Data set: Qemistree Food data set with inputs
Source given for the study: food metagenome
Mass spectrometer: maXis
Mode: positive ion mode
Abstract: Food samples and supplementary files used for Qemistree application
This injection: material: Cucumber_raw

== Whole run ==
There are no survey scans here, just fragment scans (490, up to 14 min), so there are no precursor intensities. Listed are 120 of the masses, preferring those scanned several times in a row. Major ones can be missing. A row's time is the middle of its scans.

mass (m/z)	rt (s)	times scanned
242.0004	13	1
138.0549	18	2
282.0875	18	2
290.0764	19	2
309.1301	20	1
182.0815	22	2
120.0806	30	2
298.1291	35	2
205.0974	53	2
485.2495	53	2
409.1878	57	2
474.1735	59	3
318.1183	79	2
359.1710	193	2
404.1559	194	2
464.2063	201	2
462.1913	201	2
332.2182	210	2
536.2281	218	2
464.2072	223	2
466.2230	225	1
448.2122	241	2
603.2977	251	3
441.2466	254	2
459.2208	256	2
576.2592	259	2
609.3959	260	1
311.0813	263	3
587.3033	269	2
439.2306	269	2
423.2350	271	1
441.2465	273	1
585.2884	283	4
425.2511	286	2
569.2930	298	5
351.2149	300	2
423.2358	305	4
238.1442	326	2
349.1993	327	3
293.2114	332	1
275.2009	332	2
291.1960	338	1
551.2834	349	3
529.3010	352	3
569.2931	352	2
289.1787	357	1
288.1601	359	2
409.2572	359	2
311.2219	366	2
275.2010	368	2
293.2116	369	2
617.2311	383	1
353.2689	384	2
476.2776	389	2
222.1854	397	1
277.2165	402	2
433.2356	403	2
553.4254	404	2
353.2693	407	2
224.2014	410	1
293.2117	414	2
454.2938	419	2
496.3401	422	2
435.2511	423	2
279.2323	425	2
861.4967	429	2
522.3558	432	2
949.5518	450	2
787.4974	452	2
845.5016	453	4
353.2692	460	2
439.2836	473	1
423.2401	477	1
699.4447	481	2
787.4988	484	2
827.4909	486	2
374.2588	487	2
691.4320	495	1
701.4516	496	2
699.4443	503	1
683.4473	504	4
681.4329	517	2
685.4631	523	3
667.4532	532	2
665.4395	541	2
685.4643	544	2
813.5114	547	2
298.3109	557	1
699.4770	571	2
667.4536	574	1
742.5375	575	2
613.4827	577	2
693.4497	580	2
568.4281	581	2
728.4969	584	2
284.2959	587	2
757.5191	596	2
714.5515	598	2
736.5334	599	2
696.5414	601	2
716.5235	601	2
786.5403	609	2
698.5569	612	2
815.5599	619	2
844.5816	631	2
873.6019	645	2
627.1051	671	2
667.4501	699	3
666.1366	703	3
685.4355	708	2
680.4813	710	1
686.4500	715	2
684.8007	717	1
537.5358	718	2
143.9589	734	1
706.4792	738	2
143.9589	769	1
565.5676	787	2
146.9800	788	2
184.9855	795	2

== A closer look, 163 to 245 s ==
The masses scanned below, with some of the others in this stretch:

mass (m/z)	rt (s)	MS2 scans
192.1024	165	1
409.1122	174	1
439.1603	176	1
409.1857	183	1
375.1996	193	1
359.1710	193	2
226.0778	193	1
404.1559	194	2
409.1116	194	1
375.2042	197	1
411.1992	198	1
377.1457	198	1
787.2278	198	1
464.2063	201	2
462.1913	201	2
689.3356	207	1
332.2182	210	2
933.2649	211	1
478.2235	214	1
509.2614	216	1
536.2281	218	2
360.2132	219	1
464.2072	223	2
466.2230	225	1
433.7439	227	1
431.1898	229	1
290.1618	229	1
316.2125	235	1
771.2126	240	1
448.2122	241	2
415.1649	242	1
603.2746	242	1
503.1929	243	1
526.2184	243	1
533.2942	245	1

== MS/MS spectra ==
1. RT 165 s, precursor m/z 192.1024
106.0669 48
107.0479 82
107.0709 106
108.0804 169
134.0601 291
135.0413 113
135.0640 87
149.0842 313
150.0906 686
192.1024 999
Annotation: The ion is C11H14NO2+. (p = 1.00). Class: Pyridines and derivatives.
Peak assignments: 108.0804 = C7H10N+ (loss of C4H4O2); 134.0601 = C8H8NO+ (loss of C3H6O); 149.0842 = C9H11NO+•; 150.0906 = C9H12NO+ (loss of C2H2O); 192.1024 = C11H14NO2+ precursor

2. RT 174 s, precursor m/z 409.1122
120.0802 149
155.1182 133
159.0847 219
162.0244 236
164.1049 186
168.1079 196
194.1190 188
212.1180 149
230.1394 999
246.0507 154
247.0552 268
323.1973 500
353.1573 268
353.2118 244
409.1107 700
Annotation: Fragments with one fitting formula: 155.1182 C8H15N2O+, 120.0802 C8H10N+. No confident formula. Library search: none.

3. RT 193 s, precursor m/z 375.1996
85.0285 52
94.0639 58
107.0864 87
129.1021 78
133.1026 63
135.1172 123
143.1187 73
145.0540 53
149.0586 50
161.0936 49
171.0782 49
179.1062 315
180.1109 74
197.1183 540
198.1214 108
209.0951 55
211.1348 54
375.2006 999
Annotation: Fragments with one fitting formula: 143.1187 C7H15N2O+, 135.1172 C10H15+, 85.0285 C4H5O2+. No confident formula. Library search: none.

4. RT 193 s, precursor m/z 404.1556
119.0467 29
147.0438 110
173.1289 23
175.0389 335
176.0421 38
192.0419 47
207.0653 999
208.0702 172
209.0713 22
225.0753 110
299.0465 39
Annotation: Likely formula C17H22O10 ([M+NH4]+, ion C17H26NO10+). (p = 0.96).
Ranked candidates for C17H22O10 [M+NH4]+: Sinapic acid O-glucoside, COc1cc(C=CC(=O)O)cc(OC)c1OC1OC(CO)C(O)C(O)C1O: 0.44; Sinapoylhexoside, COc1cc(C=CC(=O)OC2OC(CO)C(O)C(O)C2O)cc(OC)c1O: 0.40; none of these: 0.16
Peak assignments: 147.0438 = C9H7O2+; 175.0389 = C10H7O3+; 207.0653 = C11H11O4+; 225.0753 = C11H13O5+

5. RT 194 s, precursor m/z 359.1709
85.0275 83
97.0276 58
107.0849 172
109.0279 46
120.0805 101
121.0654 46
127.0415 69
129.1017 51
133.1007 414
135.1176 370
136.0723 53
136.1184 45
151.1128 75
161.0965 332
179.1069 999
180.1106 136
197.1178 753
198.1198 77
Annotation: Losses from the precursor: C6H10O5 to 197.1178, C6H12O6 to 179.1069. Fragments with one fitting formula: 135.1176 C10H15+, 133.1007 C10H13+, 120.0805 C8H10N+, 107.0849 C8H11+. No confident formula. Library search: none.

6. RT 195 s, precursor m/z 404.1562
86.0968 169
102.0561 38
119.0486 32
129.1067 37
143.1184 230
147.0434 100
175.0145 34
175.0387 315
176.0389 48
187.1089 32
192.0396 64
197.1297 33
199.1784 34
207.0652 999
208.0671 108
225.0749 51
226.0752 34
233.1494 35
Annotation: Tentatively Sinapic acid O-glucoside, COc1cc(C=CC(=O)O)cc(OC)c1OC1OC(CO)C(O)C(O)C1O or a related isomer (C17H22O10, [M+NH4]+). (p = 0.52). Class: Organooxygen compounds. This scan alone may not settle the call.
Ranked candidates for C17H22O10 [M+NH4]+: Sinapic acid O-glucoside, COc1cc(C=CC(=O)O)cc(OC)c1OC1OC(CO)C(O)C(O)C1O: 0.39; Sinapoylhexoside, COc1cc(C=CC(=O)OC2OC(CO)C(O)C(O)C2O)cc(OC)c1O: 0.36; none of these: 0.25
Peak assignments: 147.0434 = C9H7O2+; 175.0387 = C10H7O3+; 207.0652 = C11H11O4+; 225.0749 = C11H13O5+

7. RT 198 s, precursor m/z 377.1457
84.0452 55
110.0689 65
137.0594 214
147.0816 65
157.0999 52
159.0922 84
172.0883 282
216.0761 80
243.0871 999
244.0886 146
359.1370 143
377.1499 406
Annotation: C17H20N4O6, seen as [M+H]+; assigned to Riboflavin, Cc1cc2nc3c(=O)[nH]c(=O)nc-3n(CC(O)C(O)C(O)CO)c2cc1C. (p = 0.92). Class: Pteridines and derivatives.
Ranked candidates for C17H20N4O6 [M+H]+: Riboflavin, Cc1cc2nc3c(=O)[nH]c(=O)nc-3n(CC(O)C(O)C(O)CO)c2cc1C: 0.92; none of these: 0.08
Peak assignments: 84.0452 = C4H6NO+; 137.0594 = C8H9O2+; 159.0922 = C10H11N2+; 172.0883 = C12H12O+•; 216.0761 = C11H10N3O2+; 377.1499 = C17H21N4O6+ precursor

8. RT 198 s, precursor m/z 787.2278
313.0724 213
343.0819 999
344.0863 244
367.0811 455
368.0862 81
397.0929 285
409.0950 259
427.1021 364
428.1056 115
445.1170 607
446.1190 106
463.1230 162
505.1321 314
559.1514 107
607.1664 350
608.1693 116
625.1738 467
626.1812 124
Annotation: Likely formula C34H42O21 ([M+H]+, ion C34H43O21+). (p = 0.98).
Peak assignments: 343.0819 = C18H15O7+; 367.0811 = C20H15O7+; 397.0929 = C21H17O8+; 427.1021 = C22H19O9+; 445.1170 = C15H25O15+; 463.1230 = C22H23O11+; 505.1321 = C24H25O12+; 559.1514 = C20H31O18+; 607.1664 = C28H31O15+; 625.1738 = C28H33O16+; 626.1812 = C28H34O16+•

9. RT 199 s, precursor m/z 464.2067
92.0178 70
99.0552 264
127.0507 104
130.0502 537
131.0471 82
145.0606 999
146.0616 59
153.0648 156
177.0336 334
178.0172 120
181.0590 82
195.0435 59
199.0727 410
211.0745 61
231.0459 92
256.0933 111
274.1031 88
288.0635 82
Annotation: Ion formula probably C19H34N3O8S+. (p = 0.59).
Ranked candidates for C19H33N3O8S [M+H]+: GSHNA, CCCCCC1OC(O)CC1SCC(NC(=O)CCC(N)C(=O)O)C(=O)NCC(=O)O: 0.40; none of these: 0.60
Peak assignments: 99.0552 = C4H7N2O+; 127.0507 = C5H7N2O2+; 130.0502 = C5H8NO3+; 145.0606 = C5H9N2O3+; 178.0172 = C5H8NO4S+; 256.0933 = C10H14N3O5+; 274.1031 = C10H16N3O6+; 288.0635 = C10H14N3O5S+

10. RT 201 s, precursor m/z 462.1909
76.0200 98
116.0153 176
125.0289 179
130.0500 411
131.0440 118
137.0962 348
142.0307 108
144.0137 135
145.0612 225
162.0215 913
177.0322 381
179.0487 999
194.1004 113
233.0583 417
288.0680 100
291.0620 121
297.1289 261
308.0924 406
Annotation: Likely formula C19H31N3O8S ([M+H]+, ion C19H32N3O8S+). (p = 0.90). Class: Carboxylic acids and derivatives.
Peak assignments: 125.0289 = C6H7NS+•; 130.0500 = C5H8NO3+; 137.0962 = C9H13O+; 145.0612 = C5H9N2O3+; 162.0215 = C5H8NO3S+; 177.0322 = C5H9N2O3S+; 194.1004 = C11H16NS+; 297.1289 = C10H21N2O8+

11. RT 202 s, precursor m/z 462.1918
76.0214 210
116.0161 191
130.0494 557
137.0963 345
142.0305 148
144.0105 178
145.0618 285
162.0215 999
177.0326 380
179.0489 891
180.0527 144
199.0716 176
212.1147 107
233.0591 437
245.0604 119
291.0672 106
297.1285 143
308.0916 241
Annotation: Likely formula C19H31N3O8S ([M+H]+, ion C19H32N3O8S+). (p = 0.90). Class: Carboxylic acids and derivatives.
Peak assignments: 76.0214 = C2H6NS+; 116.0161 = C4H6NOS+; 130.0494 = C5H8NO3+; 137.0963 = C9H13O+; 144.0105 = C5H6NO2S+; 162.0215 = C5H8NO3S+; 199.0716 = C8H11N2O4+; 212.1147 = C10H16N2O3+•; 245.0604 = C17H9O2+; 297.1285 = C10H21N2O8+; 308.0916 = C10H18N3O6S+

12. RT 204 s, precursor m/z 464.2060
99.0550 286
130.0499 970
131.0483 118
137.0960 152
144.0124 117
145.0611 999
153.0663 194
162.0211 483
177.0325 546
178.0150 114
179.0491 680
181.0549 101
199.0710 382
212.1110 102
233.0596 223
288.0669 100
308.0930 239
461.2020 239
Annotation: Likely formula C19H33N3O8S ([M+H]+, ion C19H34N3O8S+). (p = 0.90). Class: Carboxylic acids and derivatives.
Peak assignments: 99.0550 = C4H7N2O+; 130.0499 = C5H8NO3+; 131.0483 = C9H7O+; 137.0960 = C9H13O+; 145.0611 = C5H9N2O3+; 153.0663 = C7H9N2O2+; 199.0710 = C8H11N2O4+; 212.1110 = C11H18NOS+; 288.0669 = C12H16O6S+•

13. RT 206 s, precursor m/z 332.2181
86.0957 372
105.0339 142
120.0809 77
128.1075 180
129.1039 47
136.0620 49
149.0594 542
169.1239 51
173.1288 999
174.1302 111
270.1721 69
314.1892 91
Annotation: Likely formula C15H29N3O5 ([M+H]+, ion C15H30N3O5+). (p = 0.97). Class: Carboxylic acids and derivatives.
Ranked candidates for C15H29N3O5 [M+H]+: Ser-Leu-Leu, CC(C)CC(NC(=O)C(CC(C)C)NC(=O)C(N)CO)C(=O)O: 0.15; Ser-Ile-Leu, CCC(C)C(NC(=O)C(N)CO)C(=O)NC(CC(C)C)C(=O)O: 0.05; Ser-Leu-Ile, CCC(C)C(NC(=O)C(CC(C)C)NC(=O)C(N)CO)C(=O)O: 0.04; Ser-Ile-Ile, CCC(C)C(NC(=O)C(NC(=O)C(N)CO)C(C)CC)C(=O)O: 0.04; none of these: 0.72
Peak assignments: 86.0957 = C5H12N+; 105.0339 = C7H5O+; 120.0809 = C8H10N+; 128.1075 = C7H14NO+; 149.0594 = C9H9O2+; 173.1288 = C8H17N2O2+

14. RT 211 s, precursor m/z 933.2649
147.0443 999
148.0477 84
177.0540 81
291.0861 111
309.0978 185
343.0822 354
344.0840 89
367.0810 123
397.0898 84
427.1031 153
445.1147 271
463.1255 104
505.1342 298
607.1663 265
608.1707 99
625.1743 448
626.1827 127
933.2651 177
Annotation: Level 2: C43H48O23 | [M+H]+ | COc1cc(-c2cc(=O)c3c(O)c(C4OC(CO)C(O)C(OC5OC(CO)C(O)C(O)C5OC5OC(CO)C(O)C(O)C5O)C4OC(=O)C=Cc4ccc(O)cc4)c(O)cc3o2)ccc1O Regioisomers cannot be ruled out by MS2. Compound class: Phenylpropanoids and polyketides / Flavonoids.
Peak assignments: 147.0443 = C9H7O2+; 291.0861 = C15H15O6+; 309.0978 = C15H17O7+; 343.0822 = C18H15O7+; 367.0810 = C20H15O7+; 427.1031 = C22H19O9+; 445.1147 = C22H21O10+; 463.1255 = C22H23O11+; 505.1342 = C24H25O12+; 607.1663 = C28H31O15+; 625.1743 = C28H33O16+; 626.1827 = C28H34O16+•; 933.2651 = C43H49O23+ precursor

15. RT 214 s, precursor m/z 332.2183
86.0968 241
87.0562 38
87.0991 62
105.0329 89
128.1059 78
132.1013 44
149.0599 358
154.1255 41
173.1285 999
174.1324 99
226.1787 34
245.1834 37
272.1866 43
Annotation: Likely formula C15H29N3O5 ([M+H]+, ion C15H30N3O5+). (p = 0.93). Class: Carboxylic acids and derivatives.
Ranked candidates for C15H29N3O5 [M+H]+: Ser-Ile-Ile, CCC(C)C(NC(=O)C(NC(=O)C(N)CO)C(C)CC)C(=O)O: 0.16; Ser-Ile-Leu, CCC(C)C(NC(=O)C(N)CO)C(=O)NC(CC(C)C)C(=O)O: 0.10; Ser-Leu-Leu, CC(C)CC(NC(=O)C(CC(C)C)NC(=O)C(N)CO)C(=O)O: 0.04; Ser-Leu-Ile, CCC(C)C(NC(=O)C(CC(C)C)NC(=O)C(N)CO)C(=O)O: 0.04; none of these: 0.66
Peak assignments: 86.0968 = C5H12N+; 105.0329 = C7H5O+; 132.1013 = C6H14NO2+; 149.0599 = C9H9O2+; 173.1285 = C8H17N2O2+; 272.1866 = C14H26NO4+ (loss of CH4N2O)

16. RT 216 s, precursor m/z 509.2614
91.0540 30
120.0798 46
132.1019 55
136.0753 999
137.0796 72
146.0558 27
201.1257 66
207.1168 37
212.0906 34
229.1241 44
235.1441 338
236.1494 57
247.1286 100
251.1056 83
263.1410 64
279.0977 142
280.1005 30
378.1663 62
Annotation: Likely formula C24H36N4O8 ([M+H]+, ion C24H37N4O8+). (p = 0.96). Class: Polypeptides.
Ranked candidates for C24H36N4O8 [M+H]+: CC(C)CC(NC(=O)C(CC(=O)O)NC(=O)C(Cc1ccc(O)cc1)NC(=O)C(N)C(C)C)C(=O)O (in silico): 0.13; CCC(C)C(NC(=O)C(CC(=O)O)NC(=O)C(Cc1ccc(O)cc1)NC(=O)C(N)C(C)C)C(=O)O (in silico): 0.03; none of these: 0.84
Peak assignments: 120.0798 = C8H10N+; 132.1019 = C6H14NO2+; 136.0753 = C8H10NO+; 235.1441 = C13H19N2O2+; 247.1286 = C10H19N2O5+; 251.1056 = C17H15O2+; 279.0977 = C13H15N2O5+; 378.1663 = C18H24N3O6+

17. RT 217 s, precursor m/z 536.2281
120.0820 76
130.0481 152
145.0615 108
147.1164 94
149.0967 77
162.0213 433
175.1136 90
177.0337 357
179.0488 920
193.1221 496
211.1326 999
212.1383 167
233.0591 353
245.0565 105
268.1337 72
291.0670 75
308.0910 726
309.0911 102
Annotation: Likely formula C22H37N3O10S ([M+H]+, ion C22H38N3O10S+). (p = 0.72).
Peak assignments: 145.0615 = C5H9N2O3+; 147.1164 = C11H15+; 149.0967 = C10H13O+; 193.1221 = C12H17O2+; 211.1326 = C12H19O3+; 308.0910 = C10H18N3O6S+; 309.0911 = C10H17N2O9+

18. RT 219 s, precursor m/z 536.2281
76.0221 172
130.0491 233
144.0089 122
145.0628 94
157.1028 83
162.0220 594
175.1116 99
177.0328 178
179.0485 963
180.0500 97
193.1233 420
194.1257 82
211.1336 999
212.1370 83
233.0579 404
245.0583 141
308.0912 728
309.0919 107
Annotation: Likely formula C22H37N3O10S ([M+H]+, ion C22H38N3O10S+). (p = 0.74).
Peak assignments: 76.0221 = C2H6NS+; 130.0491 = C5H8NO3+; 162.0220 = C5H8NO3S+; 175.1116 = C12H15O+; 211.1336 = C12H19O3+; 308.0912 = C10H18N3O6S+

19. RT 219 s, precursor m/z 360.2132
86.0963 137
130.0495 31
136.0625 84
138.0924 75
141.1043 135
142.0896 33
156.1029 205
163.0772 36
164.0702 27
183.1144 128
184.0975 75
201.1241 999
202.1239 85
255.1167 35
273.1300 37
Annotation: Ion formula probably C16H30N3O6+. The call may need more than this one scan. (p = 0.68).
Peak assignments: 86.0963 = C5H12N+; 184.0975 = C9H14NO3+; 201.1241 = C9H17N2O3+

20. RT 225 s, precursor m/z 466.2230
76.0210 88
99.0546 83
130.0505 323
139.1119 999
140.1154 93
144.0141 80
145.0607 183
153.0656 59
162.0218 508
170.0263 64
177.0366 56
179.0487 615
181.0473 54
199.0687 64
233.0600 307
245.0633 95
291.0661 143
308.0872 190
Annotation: Likely formula C19H35N3O8S ([M+H]+, ion C19H36N3O8S+). (p = 0.89). Class: Carboxylic acids and derivatives.
Ranked candidates for C19H35N3O8S [M+H]+: CCCCCC(O)C(CCO)SCC(NC(=O)CCC(N)C(=O)O)C(=O)NCC(=O)O: 0.44; CCCCCC(O)CCC(O)NC(CCC(=O)NC(CS)C(=O)NCC(=O)O)C(=O)O: 0.04; none of these: 0.52
Peak assignments: 76.0210 = C2H6NS+; 99.0546 = C4H7N2O+; 130.0505 = C5H8NO3+; 139.1119 = C9H15O+; 145.0607 = C5H9N2O3+; 153.0656 = C7H9N2O2+; 162.0218 = C5H8NO3S+; 170.0263 = C7H8NO2S+; 177.0366 = C10H9OS+; 245.0633 = C14H13O2S+

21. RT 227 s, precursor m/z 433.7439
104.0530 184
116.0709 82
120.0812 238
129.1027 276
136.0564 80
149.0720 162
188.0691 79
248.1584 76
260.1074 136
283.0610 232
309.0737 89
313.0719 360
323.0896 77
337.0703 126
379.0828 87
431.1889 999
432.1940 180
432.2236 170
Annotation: Fragments with one fitting formula: 129.1027 C6H13N2O+, 120.0812 C8H10N+, 116.0709 C5H10NO2+. No confident formula. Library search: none.

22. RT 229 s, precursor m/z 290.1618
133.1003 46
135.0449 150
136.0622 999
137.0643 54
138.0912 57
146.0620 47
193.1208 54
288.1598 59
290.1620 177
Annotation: No confident formula. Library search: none.

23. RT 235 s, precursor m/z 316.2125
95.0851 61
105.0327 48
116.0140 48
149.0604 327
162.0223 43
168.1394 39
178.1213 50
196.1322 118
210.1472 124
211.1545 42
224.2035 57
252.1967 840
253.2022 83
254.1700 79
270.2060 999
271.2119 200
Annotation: Likely formula C16H29NO5 ([M+H]+, ion C16H30NO5+). (p = 0.85).
Peak assignments: 95.0851 = C7H11+; 105.0327 = C7H5O+; 149.0604 = C9H9O2+; 196.1322 = C11H18NO2+; 252.1967 = C15H26NO2+ (loss of CH2O2 + H2O); 270.2060 = C15H28NO3+ (loss of CH2O2)

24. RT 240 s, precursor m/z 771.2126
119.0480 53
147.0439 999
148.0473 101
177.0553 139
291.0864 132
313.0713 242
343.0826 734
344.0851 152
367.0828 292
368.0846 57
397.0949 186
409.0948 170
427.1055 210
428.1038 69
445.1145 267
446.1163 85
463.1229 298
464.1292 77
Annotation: The ion is C37H39O18+. (p = 1.00).
Peak assignments: 147.0439 = C9H7O2+; 177.0553 = C10H9O3+; 291.0864 = C15H15O6+; 313.0713 = C17H13O6+; 343.0826 = C18H15O7+; 367.0828 = C20H15O7+; 445.1145 = C22H21O10+; 463.1229 = C22H23O11+

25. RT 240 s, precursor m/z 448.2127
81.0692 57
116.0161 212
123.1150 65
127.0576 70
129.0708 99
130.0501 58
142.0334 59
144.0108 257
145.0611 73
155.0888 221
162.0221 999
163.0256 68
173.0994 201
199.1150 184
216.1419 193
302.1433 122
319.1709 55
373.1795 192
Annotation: Likely formula C19H33N3O7S ([M+H]+, ion C19H34N3O7S+). (p = 0.97). Class: Carboxylic acids and derivatives.
Peak assignments: 81.0692 = C6H9+; 116.0161 = C4H6NOS+; 127.0576 = C7H11S+; 129.0708 = C10H9+; 130.0501 = C5H8NO3+; 144.0108 = C5H6NO2S+; 145.0611 = C5H9N2O3+; 155.0888 = C9H15S+; 162.0221 = C5H8NO3S+; 173.0994 = C9H17OS+; 199.1150 = C11H19OS+; 216.1419 = C11H22NOS+; 302.1433 = C14H24NO4S+; 373.1795 = C17H29N2O5S+ (loss of C2H5NO2)

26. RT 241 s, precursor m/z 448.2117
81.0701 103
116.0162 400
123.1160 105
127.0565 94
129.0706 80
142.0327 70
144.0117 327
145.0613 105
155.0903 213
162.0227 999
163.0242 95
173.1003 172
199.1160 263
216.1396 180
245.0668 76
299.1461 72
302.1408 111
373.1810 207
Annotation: Likely formula C19H33N3O7S ([M+H]+, ion C19H34N3O7S+). (p = 0.96). Class: Carboxylic acids and derivatives.
Peak assignments: 81.0701 = C6H9+; 116.0162 = C4H6NOS+; 123.1160 = C9H15+; 129.0706 = C10H9+; 142.0327 = C6H8NOS+; 144.0117 = C5H6NO2S+; 145.0613 = C5H9N2O3+; 162.0227 = C5H8NO3S+; 173.1003 = C9H17OS+; 199.1160 = C11H19OS+; 245.0668 = C10H13O7+; 302.1408 = C14H24NO4S+; 373.1810 = C17H29N2O5S+ (loss of C2H5NO2)

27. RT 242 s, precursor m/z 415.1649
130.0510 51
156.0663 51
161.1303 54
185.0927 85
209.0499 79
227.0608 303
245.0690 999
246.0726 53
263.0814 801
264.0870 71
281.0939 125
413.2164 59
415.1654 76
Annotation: Fragments with one fitting formula: 156.0663 C7H10NO3+. Tentative formulas, best first: C17H27N4O6S+, score 0.18. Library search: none.

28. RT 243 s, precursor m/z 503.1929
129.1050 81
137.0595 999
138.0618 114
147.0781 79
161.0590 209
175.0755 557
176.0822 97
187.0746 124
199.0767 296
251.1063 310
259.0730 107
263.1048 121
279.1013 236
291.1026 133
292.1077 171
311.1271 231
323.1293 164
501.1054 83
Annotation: The ion is C26H31O10+. (p = 1.00). Class: 2-arylbenzofuran flavonoids.
Peak assignments: 137.0595 = C8H9O2+; 161.0590 = C10H9O2+; 175.0755 = C11H11O2+; 187.0746 = C12H11O2+; 251.1063 = C17H15O2+; 279.1013 = C18H15O3+; 291.1026 = C19H15O3+; 292.1077 = C19H16O3+•; 311.1271 = C19H19O4+; 323.1293 = C20H19O4+

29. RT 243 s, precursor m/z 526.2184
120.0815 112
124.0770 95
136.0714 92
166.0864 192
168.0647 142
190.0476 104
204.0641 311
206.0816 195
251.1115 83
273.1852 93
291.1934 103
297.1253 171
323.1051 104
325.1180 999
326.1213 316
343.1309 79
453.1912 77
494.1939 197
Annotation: Likely formula C27H31N3O8 ([M+H]+, ion C27H32N3O8+). (p = 0.73).
Peak assignments: 120.0815 = C8H10N+; 136.0714 = C3H10N3O3+; 166.0864 = C9H12NO2+; 168.0647 = C8H10NO3+; 206.0816 = C11H12NO3+; 251.1115 = C10H19O7+; 273.1852 = C18H25O2+; 291.1934 = C16H25N3O2+•; 297.1253 = C20H15N3+•; 325.1180 = C18H17N2O4+; 453.1912 = C26H29O7+ (loss of CH3N3O); 494.1939 = C26H28N3O7+ (loss of CH4O)

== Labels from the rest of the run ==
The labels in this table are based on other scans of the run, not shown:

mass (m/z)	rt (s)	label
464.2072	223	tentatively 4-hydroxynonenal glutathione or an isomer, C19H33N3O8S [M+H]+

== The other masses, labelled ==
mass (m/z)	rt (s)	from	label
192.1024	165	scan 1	C11H14NO2+
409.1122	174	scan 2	unassigned
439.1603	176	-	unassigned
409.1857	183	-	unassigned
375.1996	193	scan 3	unassigned
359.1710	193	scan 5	unassigned
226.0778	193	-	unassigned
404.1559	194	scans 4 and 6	tentatively Sinapic acid O-glucoside or an isomer, C17H22O10 [M+NH4]+
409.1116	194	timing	probably [M+Na]+ of the molecule that gives 404.1559 (tentatively Sinapic acid O-glucoside or an isomer)
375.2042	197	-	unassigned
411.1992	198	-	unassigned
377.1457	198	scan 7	Riboflavin, C17H20N4O6 [M+H]+
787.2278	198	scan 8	probably C34H42O21 [M+H]+
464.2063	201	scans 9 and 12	probably C19H33N3O8S [M+H]+
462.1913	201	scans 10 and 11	probably C19H31N3O8S [M+H]+
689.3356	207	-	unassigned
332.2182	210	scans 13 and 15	probably C15H29N3O5 [M+H]+
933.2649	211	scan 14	putatively COc1cc(-c2cc(=O)c3c(O)c(C4OC(CO)C(O)C(OC5OC(CO)C(O)C(O)C5OC5OC(CO)C(O)C(O)C5O)C4OC(=O)C=Cc4ccc(O)cc4)c(O)cc3o2)ccc1O or an isomer, C43H48O23 [M+H]+
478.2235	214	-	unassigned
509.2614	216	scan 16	probably C24H36N4O8 [M+H]+
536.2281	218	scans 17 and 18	probably C22H37N3O10S [M+H]+
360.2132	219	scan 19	tentatively C16H30N3O6+
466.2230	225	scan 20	probably C19H35N3O8S [M+H]+
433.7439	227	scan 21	unassigned
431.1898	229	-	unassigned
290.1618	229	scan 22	unassigned
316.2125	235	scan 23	probably C16H29NO5 [M+H]+
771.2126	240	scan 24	C37H39O18+
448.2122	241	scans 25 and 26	probably C19H33N3O7S [M+H]+
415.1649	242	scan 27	unassigned
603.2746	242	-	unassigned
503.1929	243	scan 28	C26H31O10+
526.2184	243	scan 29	probably C27H31N3O8 [M+H]+
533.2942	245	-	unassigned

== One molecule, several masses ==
- At 194 s, 2 masses probably come from one molecule, tentatively Sinapic acid O-glucoside or an isomer (C17H22O10): 404.1559 [M+NH4]+ and 409.1116 [M+Na]+.